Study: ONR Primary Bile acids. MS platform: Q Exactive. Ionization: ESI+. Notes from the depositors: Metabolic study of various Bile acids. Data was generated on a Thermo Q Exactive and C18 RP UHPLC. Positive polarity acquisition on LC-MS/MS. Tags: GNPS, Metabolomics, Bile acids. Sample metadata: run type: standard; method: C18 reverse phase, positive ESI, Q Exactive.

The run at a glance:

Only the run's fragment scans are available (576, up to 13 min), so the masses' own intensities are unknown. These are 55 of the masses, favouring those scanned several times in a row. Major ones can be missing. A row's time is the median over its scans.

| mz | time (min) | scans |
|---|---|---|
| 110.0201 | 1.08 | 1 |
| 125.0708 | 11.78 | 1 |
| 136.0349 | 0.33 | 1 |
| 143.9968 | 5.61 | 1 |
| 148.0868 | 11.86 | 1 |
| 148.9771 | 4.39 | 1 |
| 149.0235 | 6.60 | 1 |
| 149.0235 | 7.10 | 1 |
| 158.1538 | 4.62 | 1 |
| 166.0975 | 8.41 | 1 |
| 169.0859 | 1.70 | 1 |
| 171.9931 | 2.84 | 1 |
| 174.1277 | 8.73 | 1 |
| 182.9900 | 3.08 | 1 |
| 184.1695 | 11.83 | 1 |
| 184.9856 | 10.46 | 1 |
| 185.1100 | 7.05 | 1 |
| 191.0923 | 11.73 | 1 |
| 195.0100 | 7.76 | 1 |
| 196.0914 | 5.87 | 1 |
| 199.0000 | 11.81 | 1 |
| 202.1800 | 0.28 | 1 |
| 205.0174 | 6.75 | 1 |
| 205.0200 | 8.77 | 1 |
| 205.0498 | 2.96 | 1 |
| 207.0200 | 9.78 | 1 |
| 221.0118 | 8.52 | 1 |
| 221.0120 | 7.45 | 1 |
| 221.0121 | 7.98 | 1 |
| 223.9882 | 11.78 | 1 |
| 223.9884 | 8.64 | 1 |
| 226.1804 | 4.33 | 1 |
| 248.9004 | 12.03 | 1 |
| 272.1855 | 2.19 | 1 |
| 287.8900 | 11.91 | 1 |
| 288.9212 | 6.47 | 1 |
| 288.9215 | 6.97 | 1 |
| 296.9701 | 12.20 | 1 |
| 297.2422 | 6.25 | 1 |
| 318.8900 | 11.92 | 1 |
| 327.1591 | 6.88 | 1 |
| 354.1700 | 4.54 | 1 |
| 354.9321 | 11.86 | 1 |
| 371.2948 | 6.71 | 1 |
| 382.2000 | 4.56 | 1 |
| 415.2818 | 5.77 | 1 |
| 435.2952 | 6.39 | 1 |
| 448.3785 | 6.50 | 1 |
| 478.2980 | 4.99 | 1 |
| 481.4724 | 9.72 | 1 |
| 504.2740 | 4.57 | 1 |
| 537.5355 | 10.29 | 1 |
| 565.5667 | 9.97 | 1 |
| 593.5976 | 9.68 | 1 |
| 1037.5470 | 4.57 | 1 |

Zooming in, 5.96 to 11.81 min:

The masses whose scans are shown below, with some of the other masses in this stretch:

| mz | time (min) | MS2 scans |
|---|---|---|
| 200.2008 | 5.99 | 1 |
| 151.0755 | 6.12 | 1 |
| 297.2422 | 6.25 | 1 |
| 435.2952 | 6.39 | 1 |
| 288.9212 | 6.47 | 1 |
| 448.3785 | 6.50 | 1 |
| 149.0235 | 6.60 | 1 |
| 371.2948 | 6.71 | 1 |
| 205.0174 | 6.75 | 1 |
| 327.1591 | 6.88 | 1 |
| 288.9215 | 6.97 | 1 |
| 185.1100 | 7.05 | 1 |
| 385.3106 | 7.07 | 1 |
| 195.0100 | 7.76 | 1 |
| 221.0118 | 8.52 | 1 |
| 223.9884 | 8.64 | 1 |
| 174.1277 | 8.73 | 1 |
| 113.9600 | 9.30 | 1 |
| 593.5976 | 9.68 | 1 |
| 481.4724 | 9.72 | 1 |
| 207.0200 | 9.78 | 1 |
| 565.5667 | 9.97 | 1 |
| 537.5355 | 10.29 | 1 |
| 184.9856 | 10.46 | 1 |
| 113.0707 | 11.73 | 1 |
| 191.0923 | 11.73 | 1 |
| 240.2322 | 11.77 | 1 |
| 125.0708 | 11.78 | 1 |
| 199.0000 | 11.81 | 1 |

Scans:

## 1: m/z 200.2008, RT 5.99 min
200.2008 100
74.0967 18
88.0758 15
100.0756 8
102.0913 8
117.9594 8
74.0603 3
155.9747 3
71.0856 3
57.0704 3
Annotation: C12H26NO+; most likely C12H25NO as [M+H]+. No structure assigned. Confidence 0.98. Class: Fatty Acyls.
Structure candidates for C12H25NO [M+H]+, most likely first:
  N,N-diethyloctanamide, CCCCCCCC(=O)N(CC)CC, p=0.09
  Dodecanamide, CCCCCCCCCCCC(N)=O, p=0.07
  other, p=0.84
Peaks:
  57.0704: C4H9+ (loss of C8H17NO)
  71.0856: C5H11+ (loss of C7H15NO)
  74.0603: C3H8NO+ (loss of C9H18)
  74.0967: C4H12N+ (loss of C8H14O)
  88.0758: C4H10NO+ (loss of C8H16)
  100.0756: C5H10NO+ (loss of C7H16)
  102.0913: C5H12NO+ (loss of C7H14)
  200.2008: C12H26NO+ precursor

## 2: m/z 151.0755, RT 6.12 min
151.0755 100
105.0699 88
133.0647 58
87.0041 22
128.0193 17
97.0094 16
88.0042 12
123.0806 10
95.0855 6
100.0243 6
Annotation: C9H11O2+; most likely C9H10O2 as [M+H]+. No structure assigned. Confidence 0.98.
Peaks:
  95.0855: C7H11+ (loss of C2O2)
  105.0699: C8H9+ (loss of CH2O2)
  123.0806: C8H11O+ (loss of CO)
  133.0647: C9H9O+ (loss of H2O)
  151.0755: C9H11O2+ precursor

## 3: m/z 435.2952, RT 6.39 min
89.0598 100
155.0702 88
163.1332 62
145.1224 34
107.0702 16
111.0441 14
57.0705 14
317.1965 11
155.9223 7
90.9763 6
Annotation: [M+H]+ of C22H42O8. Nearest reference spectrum Bis[2-(2-butoxyethoxy)ethyl] hexandioate, CCCCOCCOCCOC(=O)CCCCC(=O)OCCOCCOCCCC; the fit is partial, so an isomer is as likely.
Peaks:
  57.0705: C4H9+
  89.0598: C4H9O2+
  107.0702: C4H11O3+
  111.0441: C6H7O2+
  145.1224: C8H17O2+
  155.0702: C8H11O3+
  163.1332: C8H19O3+
  317.1965: C16H29O6+ (loss of C6H14O2)

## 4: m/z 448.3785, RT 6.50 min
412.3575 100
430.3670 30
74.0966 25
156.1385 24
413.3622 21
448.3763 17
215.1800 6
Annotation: C28H50NO3+; most likely C28H49NO3 as [M+H]+. No structure assigned. Confidence 0.93.
Peaks:
  74.0966: C4H12N+
  156.1385: C9H18NO+
  215.1800: C16H23+
  412.3575: C28H46NO+ (loss of 2 H2O)
  430.3670: C28H48NO2+ (loss of H2O)
  448.3763: C28H50NO3+ precursor

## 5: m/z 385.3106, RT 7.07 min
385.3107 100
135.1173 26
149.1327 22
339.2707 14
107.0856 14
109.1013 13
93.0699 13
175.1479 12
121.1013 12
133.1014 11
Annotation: The ion is C26H41O2+. Confidence 0.98.
Peaks:
  93.0699: C7H9+
  107.0856: C8H11+
  109.1013: C8H13+
  121.1013: C9H13+
  133.1014: C10H13+
  135.1173: C10H15+
  149.1327: C11H17+
  175.1479: C13H19+
  385.3107: C26H41O2+ precursor

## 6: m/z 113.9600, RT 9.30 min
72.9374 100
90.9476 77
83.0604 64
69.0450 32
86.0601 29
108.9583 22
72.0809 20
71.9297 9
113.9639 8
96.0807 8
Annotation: Not annotated.

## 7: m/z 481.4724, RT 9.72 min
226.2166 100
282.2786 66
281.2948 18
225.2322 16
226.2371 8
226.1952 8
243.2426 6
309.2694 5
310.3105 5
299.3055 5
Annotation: C30H61N2O2+; most likely C30H60N2O2 as [M+H]+. No structure assigned. Confidence 0.94.
Structure candidates for C30H60N2O2 [M+H]+, most likely first:
  CCCCCCCCCCCCCCCC(=O)NCCNC(=O)CCCCCCCCCCC (in silico), p=0.18
  other, p=0.82
Peaks:
  225.2322: C14H29N2+
  226.2166: C14H28NO+
  243.2426: C14H31N2O+
  281.2948: C18H37N2+
  282.2786: C18H36NO+ (loss of C12H25NO)
  299.3055: C18H39N2O+ (loss of C12H22O)
  310.3105: C20H40NO+ (loss of C10H21NO)

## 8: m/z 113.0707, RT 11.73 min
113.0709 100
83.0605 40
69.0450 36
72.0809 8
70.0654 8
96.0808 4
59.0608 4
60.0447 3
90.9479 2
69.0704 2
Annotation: The ion is C5H9N2O+. Confidence 1.00.
Structure candidates for C5H8N2O [M+H]+, most likely first:
  OCCn1ccnc1, p=0.14
  other, p=0.86
Peaks:
  59.0608: C2H7N2+ (loss of C3H2O)
  60.0447: C2H6NO+ (loss of C3H3N)
  69.0450: C3H5N2+ (loss of C2H4O)
  70.0654: C4H8N+ (loss of HNCO)
  83.0605: C4H7N2+ (loss of CH2O)
  113.0709: C5H9N2O+ precursor

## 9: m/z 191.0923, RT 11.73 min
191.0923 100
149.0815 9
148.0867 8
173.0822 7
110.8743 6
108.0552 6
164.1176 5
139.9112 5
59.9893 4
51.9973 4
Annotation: C9H11N4O+; most likely C9H10N4O as [M+H]+. No structure assigned. A better scan would help confirm this. Confidence 0.87.
Peaks:
  108.0552: C5H6N3+ (loss of C4H5NO)
  148.0867: C8H10N3+ (loss of HNCO)
  149.0815: C7H9N4+ (loss of C2H2O)
  173.0822: C9H9N4+ (loss of H2O)
  191.0923: C9H11N4O+ precursor

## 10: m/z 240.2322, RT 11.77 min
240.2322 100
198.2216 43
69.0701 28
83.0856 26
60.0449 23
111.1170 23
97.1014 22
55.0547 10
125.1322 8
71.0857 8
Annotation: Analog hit: N-(10-hydroxy-10-methylundecyl)acetamide | CC(=O)NCCCCCCCCCC(C)(C)O | [M+H-H2O]+ | delta +14.0157 | +CH2. Ion formula C15H30NO+. Probably one more CH2 (methylated form or homolog); the site is not known. Treat the relationship as a lead only.
Peaks:
  55.0547: C4H7+ (loss of C11H23NO)
  60.0449: C2H6NO+ (loss of C13H24)
  69.0701: C5H9+ (loss of C10H21NO)
  71.0857: C5H11+ (loss of C10H19NO)
  83.0856: C6H11+ (loss of C9H19NO)
  97.1014: C7H13+ (loss of C8H17NO)
  111.1170: C8H15+ (loss of C7H15NO)
  125.1322: C9H17+ (loss of C6H13NO)
  198.2216: C13H28N+ (loss of C2H2O)
  240.2322: C15H30NO+ precursor

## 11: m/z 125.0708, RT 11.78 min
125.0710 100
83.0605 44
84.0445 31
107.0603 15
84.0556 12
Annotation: The ion is C6H9N2O+. Confidence 1.00.
Peaks:
  83.0605: C4H7N2+ (loss of C2H2O)
  84.0445: C4H6NO+ (loss of C2H3N)
  107.0603: C6H7N2+ (loss of H2O)
  125.0710: C6H9N2O+ precursor

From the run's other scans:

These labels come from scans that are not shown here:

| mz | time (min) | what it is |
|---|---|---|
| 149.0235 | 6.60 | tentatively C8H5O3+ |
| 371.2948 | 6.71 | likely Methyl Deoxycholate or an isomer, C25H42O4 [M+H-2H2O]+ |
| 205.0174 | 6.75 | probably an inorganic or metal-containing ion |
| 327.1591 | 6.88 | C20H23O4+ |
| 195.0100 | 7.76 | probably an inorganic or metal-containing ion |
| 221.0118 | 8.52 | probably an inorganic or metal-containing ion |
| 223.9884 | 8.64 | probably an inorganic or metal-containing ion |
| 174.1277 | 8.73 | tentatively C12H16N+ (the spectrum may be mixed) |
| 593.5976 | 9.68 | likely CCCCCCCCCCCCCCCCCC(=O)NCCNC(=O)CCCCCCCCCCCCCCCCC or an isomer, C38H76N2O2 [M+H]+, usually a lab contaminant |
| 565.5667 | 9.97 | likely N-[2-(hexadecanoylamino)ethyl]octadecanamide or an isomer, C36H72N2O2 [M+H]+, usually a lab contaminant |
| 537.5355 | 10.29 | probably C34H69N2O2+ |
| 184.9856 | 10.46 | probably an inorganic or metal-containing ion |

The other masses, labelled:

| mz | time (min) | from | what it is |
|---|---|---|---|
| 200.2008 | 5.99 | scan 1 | probably C12H25NO [M+H]+ |
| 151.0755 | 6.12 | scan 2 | probably C9H10O2 [M+H]+ |
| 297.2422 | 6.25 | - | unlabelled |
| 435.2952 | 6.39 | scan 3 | tentatively Bis[2-(2-butoxyethoxy)ethyl] hexandioate or an isomer, C22H42O8 [M+H]+, usually a lab contaminant |
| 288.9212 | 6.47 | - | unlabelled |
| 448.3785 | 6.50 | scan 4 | probably C28H49NO3 [M+H]+ |
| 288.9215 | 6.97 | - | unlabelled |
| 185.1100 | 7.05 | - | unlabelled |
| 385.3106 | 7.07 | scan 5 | C26H41O2+ |
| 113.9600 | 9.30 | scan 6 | unlabelled |
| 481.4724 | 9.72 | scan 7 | probably C30H60N2O2 [M+H]+ |
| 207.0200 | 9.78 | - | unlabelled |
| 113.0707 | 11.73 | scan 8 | C5H9N2O+ |
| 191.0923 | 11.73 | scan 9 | probably C9H10N4O [M+H]+ |
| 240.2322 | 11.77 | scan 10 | C15H30NO+ |
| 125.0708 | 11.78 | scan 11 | C6H9N2O+ |
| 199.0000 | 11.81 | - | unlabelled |